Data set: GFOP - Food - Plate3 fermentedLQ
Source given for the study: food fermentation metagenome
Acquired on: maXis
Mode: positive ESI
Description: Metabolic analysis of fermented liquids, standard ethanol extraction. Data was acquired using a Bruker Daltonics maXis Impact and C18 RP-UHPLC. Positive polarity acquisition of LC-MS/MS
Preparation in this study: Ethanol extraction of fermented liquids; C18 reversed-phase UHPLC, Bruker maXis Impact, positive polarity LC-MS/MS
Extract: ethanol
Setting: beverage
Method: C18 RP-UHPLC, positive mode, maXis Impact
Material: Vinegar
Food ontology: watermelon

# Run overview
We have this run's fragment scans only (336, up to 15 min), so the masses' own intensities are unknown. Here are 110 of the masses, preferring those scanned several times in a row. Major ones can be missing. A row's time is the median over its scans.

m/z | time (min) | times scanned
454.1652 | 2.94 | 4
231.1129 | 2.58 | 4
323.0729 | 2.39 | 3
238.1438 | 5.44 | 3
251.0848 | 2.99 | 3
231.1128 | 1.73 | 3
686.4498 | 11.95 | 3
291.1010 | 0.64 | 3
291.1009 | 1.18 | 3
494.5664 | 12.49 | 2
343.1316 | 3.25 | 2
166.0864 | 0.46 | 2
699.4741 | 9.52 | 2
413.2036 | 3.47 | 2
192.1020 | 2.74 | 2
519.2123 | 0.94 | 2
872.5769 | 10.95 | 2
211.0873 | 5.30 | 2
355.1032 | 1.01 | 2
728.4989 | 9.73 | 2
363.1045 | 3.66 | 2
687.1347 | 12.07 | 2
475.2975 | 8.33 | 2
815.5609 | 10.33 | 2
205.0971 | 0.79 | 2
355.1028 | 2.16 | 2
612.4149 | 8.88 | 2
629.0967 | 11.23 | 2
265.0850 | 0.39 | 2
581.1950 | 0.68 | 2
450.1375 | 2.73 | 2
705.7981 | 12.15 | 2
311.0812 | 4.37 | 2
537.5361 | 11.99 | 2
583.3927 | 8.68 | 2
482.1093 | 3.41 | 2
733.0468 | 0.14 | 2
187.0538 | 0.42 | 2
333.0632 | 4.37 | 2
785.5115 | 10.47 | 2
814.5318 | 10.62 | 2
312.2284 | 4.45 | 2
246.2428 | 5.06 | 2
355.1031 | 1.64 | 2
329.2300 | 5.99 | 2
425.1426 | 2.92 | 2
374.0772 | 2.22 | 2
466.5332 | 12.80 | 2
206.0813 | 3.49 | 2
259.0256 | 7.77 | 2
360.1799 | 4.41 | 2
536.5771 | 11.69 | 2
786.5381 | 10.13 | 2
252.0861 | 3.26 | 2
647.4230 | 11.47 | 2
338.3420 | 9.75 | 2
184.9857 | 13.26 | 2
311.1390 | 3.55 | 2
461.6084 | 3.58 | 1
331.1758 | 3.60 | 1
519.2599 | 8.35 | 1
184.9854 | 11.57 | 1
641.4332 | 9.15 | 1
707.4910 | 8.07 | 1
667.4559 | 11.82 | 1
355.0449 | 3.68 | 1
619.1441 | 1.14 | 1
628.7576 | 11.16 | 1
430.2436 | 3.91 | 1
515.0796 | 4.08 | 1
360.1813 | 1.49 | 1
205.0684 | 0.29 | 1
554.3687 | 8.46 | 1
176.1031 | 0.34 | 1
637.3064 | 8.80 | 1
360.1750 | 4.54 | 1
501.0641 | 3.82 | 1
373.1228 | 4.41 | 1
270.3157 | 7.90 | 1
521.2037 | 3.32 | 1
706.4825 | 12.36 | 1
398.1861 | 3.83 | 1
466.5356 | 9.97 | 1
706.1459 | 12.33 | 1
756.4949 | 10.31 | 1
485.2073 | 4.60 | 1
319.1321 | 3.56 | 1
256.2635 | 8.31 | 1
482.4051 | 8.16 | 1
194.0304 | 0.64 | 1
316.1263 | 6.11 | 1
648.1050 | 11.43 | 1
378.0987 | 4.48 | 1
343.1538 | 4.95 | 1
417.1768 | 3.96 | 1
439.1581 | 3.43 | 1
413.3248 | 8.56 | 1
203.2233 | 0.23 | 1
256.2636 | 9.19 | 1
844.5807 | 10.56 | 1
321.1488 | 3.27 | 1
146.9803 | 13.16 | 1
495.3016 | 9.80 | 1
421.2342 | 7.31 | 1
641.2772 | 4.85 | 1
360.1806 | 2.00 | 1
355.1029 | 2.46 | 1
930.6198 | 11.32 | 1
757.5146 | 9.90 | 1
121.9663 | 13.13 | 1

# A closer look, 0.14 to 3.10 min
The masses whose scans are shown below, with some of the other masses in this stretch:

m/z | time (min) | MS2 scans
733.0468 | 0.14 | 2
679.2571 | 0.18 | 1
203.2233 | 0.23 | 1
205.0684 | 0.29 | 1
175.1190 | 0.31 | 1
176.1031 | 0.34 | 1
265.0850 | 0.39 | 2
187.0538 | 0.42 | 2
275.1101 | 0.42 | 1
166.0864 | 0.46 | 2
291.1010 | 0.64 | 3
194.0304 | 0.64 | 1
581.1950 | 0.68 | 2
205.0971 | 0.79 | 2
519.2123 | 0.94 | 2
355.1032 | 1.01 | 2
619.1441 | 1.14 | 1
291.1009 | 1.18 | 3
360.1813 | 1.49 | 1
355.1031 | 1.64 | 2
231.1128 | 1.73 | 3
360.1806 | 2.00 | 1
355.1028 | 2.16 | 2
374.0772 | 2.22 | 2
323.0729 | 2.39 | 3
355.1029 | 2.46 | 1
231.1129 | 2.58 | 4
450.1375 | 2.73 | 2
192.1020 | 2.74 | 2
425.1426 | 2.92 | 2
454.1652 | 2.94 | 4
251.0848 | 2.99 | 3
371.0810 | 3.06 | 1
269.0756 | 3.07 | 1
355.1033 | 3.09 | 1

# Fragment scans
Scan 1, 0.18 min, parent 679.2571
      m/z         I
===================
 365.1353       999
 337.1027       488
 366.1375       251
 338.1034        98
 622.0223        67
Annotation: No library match. Ranked ion formulas (unconfirmed): C28H43N2O17+ 0.09.

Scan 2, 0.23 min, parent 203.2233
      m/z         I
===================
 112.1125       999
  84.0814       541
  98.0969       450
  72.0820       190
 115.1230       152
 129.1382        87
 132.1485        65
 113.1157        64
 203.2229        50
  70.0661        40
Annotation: [M+H]+ of C10H26N4, probably Spermine, NCCCNCCCCNCCCN.

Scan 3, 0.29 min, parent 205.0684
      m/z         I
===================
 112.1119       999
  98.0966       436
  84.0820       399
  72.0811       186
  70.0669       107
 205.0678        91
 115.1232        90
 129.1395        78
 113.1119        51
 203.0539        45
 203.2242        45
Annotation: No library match. No formula scored well.

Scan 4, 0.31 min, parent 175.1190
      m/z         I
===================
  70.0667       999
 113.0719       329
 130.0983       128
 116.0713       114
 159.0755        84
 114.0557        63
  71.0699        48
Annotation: Ion formula C6H15N4O2+; adduct and structure open. A better scan would help confirm this. Much of the strong signal is not assigned to this ion.

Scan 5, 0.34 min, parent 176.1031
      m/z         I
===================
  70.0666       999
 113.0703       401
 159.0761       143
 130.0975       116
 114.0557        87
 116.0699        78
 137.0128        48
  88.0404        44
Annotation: Neutral formula C6H13N3O3 ([M+H]+); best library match Citrulline, SMILES NC(CCCNC(N)=O)C(=O)O. (Organic acids and derivatives > Carboxylic acids and derivatives).
Assigned peaks: 113.0703 C5H9N2O+ (loss of CH5NO2); 114.0557 C5H8NO2+ (loss of CH6N2O); 116.0699 C5H10NO2+ from *CCCC(N)C(=O)O; 159.0761 C6H11N2O3+ (loss of NH3)

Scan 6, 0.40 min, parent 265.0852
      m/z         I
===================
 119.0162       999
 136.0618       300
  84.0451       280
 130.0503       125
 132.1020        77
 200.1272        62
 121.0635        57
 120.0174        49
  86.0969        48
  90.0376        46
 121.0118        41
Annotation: [M+H]+ of C9H16N2O5S, probably Glutamyl-S-methylcysteine, CSCC(NC(=O)CCC(N)C(=O)O)C(=O)O.
Chance of each structure for C9H16N2O5S [M+H]+: Glutamyl-S-methylcysteine, CSCC(NC(=O)CCC(N)C(=O)O)C(=O)O (0.70); other (0.30)
Assigned peaks: 84.0451 C4H6NO+ (loss of C5H11NO4S); 86.0969 C5H12N+ (loss of C4H5NO5S); 90.0376 C3H8NS+ (loss of C6H9NO5); 119.0162 C4H7O2S+ from *C(CSC)C(=O)O; 121.0118 C7H5S+; 130.0503 C5H8NO3+ from *C(=O)CCC(N)C(=O)O; 132.1020 C6H14NO2+ (loss of C3H3NO3S)

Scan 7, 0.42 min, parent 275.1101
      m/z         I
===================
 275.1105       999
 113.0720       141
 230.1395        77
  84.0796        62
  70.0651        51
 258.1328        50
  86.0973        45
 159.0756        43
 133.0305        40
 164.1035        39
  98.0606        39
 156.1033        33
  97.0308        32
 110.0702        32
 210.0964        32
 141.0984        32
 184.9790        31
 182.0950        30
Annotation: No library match. No formula scored well. Small ions: 98.0606 C5H8NO+, 70.0651 C4H8N+. Possible markers: 70.0651 (proline immonium).

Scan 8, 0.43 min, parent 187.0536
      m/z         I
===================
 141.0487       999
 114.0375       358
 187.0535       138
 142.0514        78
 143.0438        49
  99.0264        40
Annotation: Ion C7H11N2O2S+, likely [M+H]+ of C7H10N2O2S; structure open.
Chance of each structure for C7H10N2O2S [M+H]+: 2-amino-3-(5-methyl-1,3-thiazol-4-yl)propanoic acid, Cc1scnc1CC(N)C(=O)O (0.06); 2-(2-amino-1,3-thiazol-4-yl)-2-methylpropanoic acid, CC(C)(C(=O)O)c1csc(N)n1 (0.05); other (0.89)
Assigned peaks: 99.0264 C5H7S+ (loss of C2H4N2O2); 114.0375 C5H8NS+ (loss of C2H3NO2); 141.0487 C6H9N2S+ (loss of CH2O2); 187.0535 C7H11N2O2S+ precursor

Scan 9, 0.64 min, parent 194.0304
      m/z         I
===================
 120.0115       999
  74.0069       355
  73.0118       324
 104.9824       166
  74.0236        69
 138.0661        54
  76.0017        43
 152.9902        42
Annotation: Tentative composition C6H12NO2S2+. The call may need more than this one scan.
Chance of each structure for C6H11NO2S2 [M+H]+: s-allylmercaptocysteine, C=CCSSCC(N)C(=O)O (0.38); C=C(C)SSCC(N)C(=O)O (in silico) (0.03); other (0.59)
Assigned peaks: 74.0069 C2H4NS+ (loss of C4H8O2S); 74.0236 C2H4NO2+ (loss of C4H8S2); 104.9824 C3H5S2+ (loss of C3H7NO2); 120.0115 C3H6NO2S+ (loss of C3H6S)

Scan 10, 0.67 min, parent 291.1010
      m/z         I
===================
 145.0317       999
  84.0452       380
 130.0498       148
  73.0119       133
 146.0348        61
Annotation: [M+H]+, C11H18N2O5S, C=CCSCC(NC(=O)CCC(N)C(=O)O)C(=O)O, Glutamyl-S-allylcysteine [level 2]. Belongs to Carboxylic acids and derivatives.
Assigned peaks: 84.0452 C4H6NO+; 130.0498 C5H8NO3+ from *C(=O)CCC(N)C(=O)O; 145.0317 C6H9O2S+ from *C(CSCC=C)C(=O)O

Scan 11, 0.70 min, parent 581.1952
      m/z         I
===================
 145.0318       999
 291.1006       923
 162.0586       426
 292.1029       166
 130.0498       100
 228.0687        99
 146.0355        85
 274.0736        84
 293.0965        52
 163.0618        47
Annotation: Elutes with scan 10, and together they fit one molecule, C11H18N2O5S, as [M+H]+ there and [2M+H]+ here. So this ion is probably C22H37N4O10S2+.
Assigned peaks: 130.0498 C5H8NO3+; 145.0318 C6H9O2S+; 162.0586 C6H12NO2S+; 228.0687 C10H14NO3S+

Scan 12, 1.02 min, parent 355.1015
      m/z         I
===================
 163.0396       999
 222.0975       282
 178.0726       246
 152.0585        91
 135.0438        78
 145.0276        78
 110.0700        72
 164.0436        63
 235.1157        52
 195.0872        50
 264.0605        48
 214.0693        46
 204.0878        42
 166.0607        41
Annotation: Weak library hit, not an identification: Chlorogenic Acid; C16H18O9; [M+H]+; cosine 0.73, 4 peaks. Ranked ion formulas (unconfirmed): C10H20N4O8P+ 0.18; C15H16N4NaO5+ 0.08.

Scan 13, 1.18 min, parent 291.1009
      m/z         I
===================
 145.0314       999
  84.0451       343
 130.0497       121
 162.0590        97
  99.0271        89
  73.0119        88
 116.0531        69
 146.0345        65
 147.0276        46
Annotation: Ion C11H19N2O5S+, likely [M+H]+ of C11H18N2O5S; structure open. Likely class: Carboxylic acids and derivatives.
Chance of each structure for C11H18N2O5S [M+H]+: CC=CSCC(NC(=O)CCC(N)C(=O)O)C(=O)O (0.61); other (0.39)
Assigned peaks: 84.0451 C4H6NO+; 99.0271 C5H7S+ (loss of C6H12N2O5); 116.0531 C5H10NS+ (loss of C6H9NO5); 130.0497 C5H8NO3+ (loss of C6H11NO2S); 145.0314 C6H9O2S+ (loss of C5H10N2O3); 162.0590 C6H12NO2S+ (loss of C5H7NO3)

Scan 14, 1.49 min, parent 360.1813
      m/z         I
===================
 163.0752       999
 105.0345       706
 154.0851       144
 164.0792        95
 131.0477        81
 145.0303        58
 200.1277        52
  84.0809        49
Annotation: Tentative composition C20H26NO5+. The call may need more than this one scan.
Chance of each structure for C20H22O5 [M+NH4]+: Di(propylene glycol) dibenzoate, CC(COCC(C)OC(=O)c1ccccc1)OC(=O)c1ccccc1 (0.16); 2-(2-benzoyloxypropoxy)propyl benzoate, CC(COC(=O)c1ccccc1)OCC(C)OC(=O)c1ccccc1 (0.09); 3-(3-benzoyloxypropoxy)propyl benzoate, O=C(OCCCOCCCOC(=O)c1ccccc1)c1ccccc1 (0.07); 2-(1-benzoyloxypropan-2-yloxy)propyl benzoate, CC(COC(=O)c1ccccc1)OC(C)COC(=O)c1ccccc1 (0.03); other (0.65)
Assigned peaks: 105.0345 C7H5O+; 163.0752 C10H11O2+ (loss of C10H15NO3); 200.1277 C10H18NO3+ (loss of C10H8O2)

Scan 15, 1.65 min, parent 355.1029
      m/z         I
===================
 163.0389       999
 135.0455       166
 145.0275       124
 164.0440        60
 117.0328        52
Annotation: Neutral formula C16H18O9 ([M+H]+); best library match Chlorogenic Acid, SMILES O=C(C=Cc1ccc(O)c(O)c1)OC1CC(O)(C(=O)O)CC(O)C1O. Could also be Cryptochlorogenic acid (O=C(C=Cc1ccc(O)c(O)c1)OC1C(O)CC(O)(C(=O)O)CC1O). Class: Organooxygen compounds.
Assigned peaks: 117.0328 C8H5O+; 163.0389 C9H7O3+ (loss of C7H12O6)

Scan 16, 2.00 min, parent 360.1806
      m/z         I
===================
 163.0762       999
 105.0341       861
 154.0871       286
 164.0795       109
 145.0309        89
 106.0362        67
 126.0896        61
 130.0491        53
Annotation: Ion formula C20H26NO5+; adduct and structure open. Likely class: Benzene and substituted derivatives.
Assigned peaks: 105.0341 C7H5O+; 154.0871 C8H12NO2+; 163.0762 C10H11O2+ (loss of C10H15NO3)

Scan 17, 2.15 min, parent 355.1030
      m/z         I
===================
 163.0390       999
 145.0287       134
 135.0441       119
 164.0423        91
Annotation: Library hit: Chlorogenic Acid; C16H18O9; [M+H]+; O=C(C=Cc1ccc(O)c(O)c1)OC1CC(O)(C(=O)O)CC(O)C1O. Alternative with the same formula: Cryptochlorogenic acid (O=C(C=Cc1ccc(O)c(O)c1)OC1C(O)CC(O)(C(=O)O)CC1O). Class: Organic oxygen compounds / Organooxygen compounds.
Assigned peaks: 135.0441 C8H7O2+; 145.0287 C9H5O2+; 163.0390 C9H7O3+ (loss of C7H12O6)

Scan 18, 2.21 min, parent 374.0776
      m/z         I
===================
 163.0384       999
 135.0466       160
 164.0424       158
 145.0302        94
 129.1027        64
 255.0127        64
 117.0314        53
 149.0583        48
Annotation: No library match. Ranked ion formulas (unconfirmed): C12H16N5O7S+ 0.15. Small ions: 129.1027 C6H13N2O+.

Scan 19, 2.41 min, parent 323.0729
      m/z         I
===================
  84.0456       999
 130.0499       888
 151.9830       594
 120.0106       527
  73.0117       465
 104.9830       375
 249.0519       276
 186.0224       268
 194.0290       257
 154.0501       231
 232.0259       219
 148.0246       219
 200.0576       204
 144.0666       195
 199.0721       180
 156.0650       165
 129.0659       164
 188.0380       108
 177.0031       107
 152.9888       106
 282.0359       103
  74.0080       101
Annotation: Ion formula C11H19N2O5S2+; adduct and structure open. Likely class: Carboxylic acids and derivatives.
Assigned peaks: 73.0117 C3H5S+; 104.9830 C3H5S2+; 120.0106 C3H6NO2S+; 129.0659 C5H9N2O2+ (loss of C6H10O3S2); 130.0499 C5H8NO3+ (loss of C6H11NO2S2); 144.0666 C6H10NO3+ (loss of C5H9NO2S2); 151.9830 C3H6NO2S2+ (loss of C8H13NO3); 154.0501 C7H8NO3+ (loss of C4H11NO2S2); 156.0650 C7H10NO3+ (loss of C4H9NO2S2); 177.0031 C6H9O2S2+ (loss of C5H10N2O3); 186.0224 C7H8NO3S+ (loss of C4H11NO2S); 188.0380 C7H10NO3S+ (loss of C4H9NO2S); 199.0721 C8H11N2O4+ (loss of C3H8OS2)

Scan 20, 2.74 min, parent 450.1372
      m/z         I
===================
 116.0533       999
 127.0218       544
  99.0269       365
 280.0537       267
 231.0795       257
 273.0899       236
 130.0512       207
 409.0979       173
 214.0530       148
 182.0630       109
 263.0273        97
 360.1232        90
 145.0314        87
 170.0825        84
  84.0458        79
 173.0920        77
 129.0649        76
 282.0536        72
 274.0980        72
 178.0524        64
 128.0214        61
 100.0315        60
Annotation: [M+H]+ of C17H27N3O7S2; a weak lead is CC=CSCC(NC(=O)CCC(N)C(=O)O)C(=O)NC(CS(=O)C=CC)C(=O)O or something close to it. Likely class: Carboxylic acids and derivatives.
Assigned peaks: 99.0269 C5H7S+; 116.0533 C5H10NS+; 127.0218 C6H7OS+; 145.0314 C6H9O2S+; 173.0920 C7H13N2O3+; 182.0630 C9H12NOS+; 214.0530 C9H12NO3S+; 231.0795 C9H15N2O3S+; 273.0899 C11H17N2O4S+ (loss of C6H11NO3S); 282.0536 C11H12N3O4S+; 360.1232 C14H22N3O6S+ (loss of C3H6OS); 409.0979 C14H23N3O7S2+•

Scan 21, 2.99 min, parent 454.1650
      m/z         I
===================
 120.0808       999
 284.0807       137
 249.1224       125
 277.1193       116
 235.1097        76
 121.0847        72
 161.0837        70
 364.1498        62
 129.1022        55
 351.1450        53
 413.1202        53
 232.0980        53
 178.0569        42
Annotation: Ion C20H28N3O7S+, likely [M+H]+ of C20H27N3O7S; structure open. Likely class: Carboxylic acids and derivatives.
Chance of each structure for C20H27N3O7S [M+H]+: C=CC[S+]([O-])CC(NC(=O)C(Cc1ccccc1)NC(=O)CCC(N)C(=O)O)C(=O)O (in silico) (0.16); other (0.84)
Assigned peaks: 120.0808 C8H10N+; 129.1022 C6H13N2O+; 232.0980 C13H14NO3+; 249.1224 C13H17N2O3+; 277.1193 C14H17N2O4+ (loss of C6H11NO3S); 284.0807 C9H18NO7S+ (loss of C11H10N2); 351.1450 C18H23O7+ (loss of C2H5N3S); 364.1498 C17H22N3O6+ (loss of C3H6OS)

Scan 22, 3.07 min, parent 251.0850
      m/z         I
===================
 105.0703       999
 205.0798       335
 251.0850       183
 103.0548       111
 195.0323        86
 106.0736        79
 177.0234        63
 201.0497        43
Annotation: Ion C12H15N2O2S+, likely [M+H]+ of C12H14N2O2S; structure open. Likely class: Carboxylic acids and derivatives.
Chance of each structure for C12H14N2O2S [M+H]+: O=C(O)C1CSC(NCCc2ccccc2)=N1 (in silico) (0.18); other (0.82)
Assigned peaks: 103.0548 C8H7+ (loss of C4H8N2O2S); 105.0703 C8H9+ (loss of C4H6N2O2S); 205.0798 C11H13N2S+ (loss of CH2O2); 251.0850 C12H15N2O2S+ precursor

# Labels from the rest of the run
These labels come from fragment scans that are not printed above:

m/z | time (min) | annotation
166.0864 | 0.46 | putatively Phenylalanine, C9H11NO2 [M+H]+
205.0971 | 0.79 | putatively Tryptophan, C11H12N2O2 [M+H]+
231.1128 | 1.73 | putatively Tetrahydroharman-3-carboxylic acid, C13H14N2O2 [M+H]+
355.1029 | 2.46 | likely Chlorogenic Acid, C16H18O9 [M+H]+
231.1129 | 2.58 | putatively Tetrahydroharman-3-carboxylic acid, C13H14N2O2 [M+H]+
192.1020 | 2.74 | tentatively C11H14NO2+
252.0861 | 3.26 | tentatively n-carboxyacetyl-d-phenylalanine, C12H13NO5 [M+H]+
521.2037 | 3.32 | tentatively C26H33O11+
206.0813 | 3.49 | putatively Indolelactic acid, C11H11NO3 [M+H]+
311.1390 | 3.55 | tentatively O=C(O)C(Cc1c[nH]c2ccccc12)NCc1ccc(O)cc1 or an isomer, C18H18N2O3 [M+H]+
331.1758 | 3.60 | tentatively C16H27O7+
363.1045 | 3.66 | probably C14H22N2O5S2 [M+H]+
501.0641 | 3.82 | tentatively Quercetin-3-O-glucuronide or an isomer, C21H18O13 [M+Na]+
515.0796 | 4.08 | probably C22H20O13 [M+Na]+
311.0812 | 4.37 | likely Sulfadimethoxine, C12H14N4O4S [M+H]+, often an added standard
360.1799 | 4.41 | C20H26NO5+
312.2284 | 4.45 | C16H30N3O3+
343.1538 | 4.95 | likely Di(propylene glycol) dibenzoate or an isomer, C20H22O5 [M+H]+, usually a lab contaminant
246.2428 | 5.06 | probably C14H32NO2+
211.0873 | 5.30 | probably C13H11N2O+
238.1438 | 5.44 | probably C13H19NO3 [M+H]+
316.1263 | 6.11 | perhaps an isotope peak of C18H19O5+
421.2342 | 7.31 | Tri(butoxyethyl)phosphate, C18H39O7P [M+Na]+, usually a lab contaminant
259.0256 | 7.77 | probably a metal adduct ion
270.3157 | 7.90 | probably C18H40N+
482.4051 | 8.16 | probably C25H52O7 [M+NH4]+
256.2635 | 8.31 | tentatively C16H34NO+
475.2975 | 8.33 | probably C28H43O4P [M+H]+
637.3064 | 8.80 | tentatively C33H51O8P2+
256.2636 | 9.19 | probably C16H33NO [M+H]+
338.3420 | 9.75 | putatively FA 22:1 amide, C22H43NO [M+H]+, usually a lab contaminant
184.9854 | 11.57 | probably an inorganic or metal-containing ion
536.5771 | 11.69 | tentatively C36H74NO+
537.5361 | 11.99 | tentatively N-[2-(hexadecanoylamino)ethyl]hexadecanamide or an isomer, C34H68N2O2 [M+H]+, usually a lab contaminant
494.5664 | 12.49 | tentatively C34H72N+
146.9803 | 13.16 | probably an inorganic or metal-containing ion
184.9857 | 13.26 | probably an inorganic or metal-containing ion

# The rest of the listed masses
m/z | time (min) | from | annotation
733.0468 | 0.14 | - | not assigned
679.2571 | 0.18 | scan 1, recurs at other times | not assigned (perhaps background, or a peak's tail)
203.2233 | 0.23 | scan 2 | likely Spermine, C10H26N4 [M+H]+
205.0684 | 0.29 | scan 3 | not assigned
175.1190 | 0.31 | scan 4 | probably C6H15N4O2+ (the spectrum may be mixed)
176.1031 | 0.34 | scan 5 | putatively Citrulline, C6H13N3O3 [M+H]+
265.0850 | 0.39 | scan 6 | likely Glutamyl-S-methylcysteine, C9H16N2O5S [M+H]+
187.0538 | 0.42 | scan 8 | probably C7H10N2O2S [M+H]+
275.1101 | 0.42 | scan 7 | not assigned
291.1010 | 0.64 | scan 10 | putatively Glutamyl-S-allylcysteine, C11H18N2O5S [M+H]+
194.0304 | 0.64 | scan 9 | tentatively C6H12NO2S2+
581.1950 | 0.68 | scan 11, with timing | probably [2M+H]+ of the molecule that gives 291.1010 (putatively Glutamyl-S-allylcysteine)
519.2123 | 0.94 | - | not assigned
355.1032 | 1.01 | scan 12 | not assigned
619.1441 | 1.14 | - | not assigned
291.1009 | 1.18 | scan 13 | probably C11H18N2O5S [M+H]+
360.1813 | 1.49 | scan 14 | tentatively C20H26NO5+
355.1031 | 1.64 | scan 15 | putatively Chlorogenic Acid or an isomer, C16H18O9 [M+H]+
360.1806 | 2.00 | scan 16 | C20H26NO5+
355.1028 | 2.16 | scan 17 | putatively Chlorogenic Acid or an isomer, C16H18O9 [M+H]+
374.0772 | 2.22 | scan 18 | not assigned
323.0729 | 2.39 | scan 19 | C11H19N2O5S2+
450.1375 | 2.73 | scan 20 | tentatively CC=CSCC(NC(=O)CCC(N)C(=O)O)C(=O)NC(CS(=O)C=CC)C(=O)O or an isomer, C17H27N3O7S2 [M+H]+
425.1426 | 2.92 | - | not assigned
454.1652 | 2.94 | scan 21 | probably C20H27N3O7S [M+H]+
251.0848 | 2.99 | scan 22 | probably C12H14N2O2S [M+H]+
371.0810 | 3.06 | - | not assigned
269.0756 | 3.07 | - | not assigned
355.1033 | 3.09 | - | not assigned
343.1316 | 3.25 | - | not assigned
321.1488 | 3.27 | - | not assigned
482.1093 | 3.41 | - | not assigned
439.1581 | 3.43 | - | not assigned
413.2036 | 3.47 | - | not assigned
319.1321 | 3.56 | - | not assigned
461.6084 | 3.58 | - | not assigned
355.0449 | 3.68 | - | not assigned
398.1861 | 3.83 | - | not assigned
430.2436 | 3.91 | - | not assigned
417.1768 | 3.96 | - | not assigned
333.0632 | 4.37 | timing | probably [M+Na]+ of the molecule that gives 311.0812 (likely Sulfadimethoxine), often an added standard
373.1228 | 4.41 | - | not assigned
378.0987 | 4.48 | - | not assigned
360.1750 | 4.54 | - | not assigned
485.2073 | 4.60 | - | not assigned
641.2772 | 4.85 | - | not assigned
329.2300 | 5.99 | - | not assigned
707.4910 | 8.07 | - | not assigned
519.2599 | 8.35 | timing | probably [M+2Na-H]+ of the molecule that gives 475.2975 (C28H43O4P)
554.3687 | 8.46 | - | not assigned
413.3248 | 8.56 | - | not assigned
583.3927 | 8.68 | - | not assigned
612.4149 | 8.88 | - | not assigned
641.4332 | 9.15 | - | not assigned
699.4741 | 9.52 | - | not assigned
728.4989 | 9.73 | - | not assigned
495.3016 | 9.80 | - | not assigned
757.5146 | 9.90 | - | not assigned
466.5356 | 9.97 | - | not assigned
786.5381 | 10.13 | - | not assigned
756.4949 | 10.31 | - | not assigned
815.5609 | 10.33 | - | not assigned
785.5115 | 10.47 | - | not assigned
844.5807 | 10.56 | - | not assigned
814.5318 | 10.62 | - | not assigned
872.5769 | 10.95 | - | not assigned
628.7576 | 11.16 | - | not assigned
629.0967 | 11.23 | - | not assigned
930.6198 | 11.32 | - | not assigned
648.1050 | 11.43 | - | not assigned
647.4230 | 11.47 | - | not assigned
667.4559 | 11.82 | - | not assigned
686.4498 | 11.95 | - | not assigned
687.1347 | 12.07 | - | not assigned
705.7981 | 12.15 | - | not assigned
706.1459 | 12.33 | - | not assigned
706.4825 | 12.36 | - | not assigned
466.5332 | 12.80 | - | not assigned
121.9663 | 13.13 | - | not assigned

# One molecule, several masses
- At 0.64 min, 2 masses probably come from one molecule, putatively Glutamyl-S-allylcysteine (C11H18N2O5S): 291.1010 [M+H]+ and 581.1950 [2M+H]+.
- At 4.37 min, 2 masses probably come from one molecule, likely Sulfadimethoxine (C12H14N4O4S), often an added standard: 311.0812 [M+H]+ and 333.0632 [M+Na]+.
- At 8.33 min, 2 masses probably come from one molecule, C28H43O4P: 475.2975 [M+H]+ and 519.2599 [M+2Na-H]+.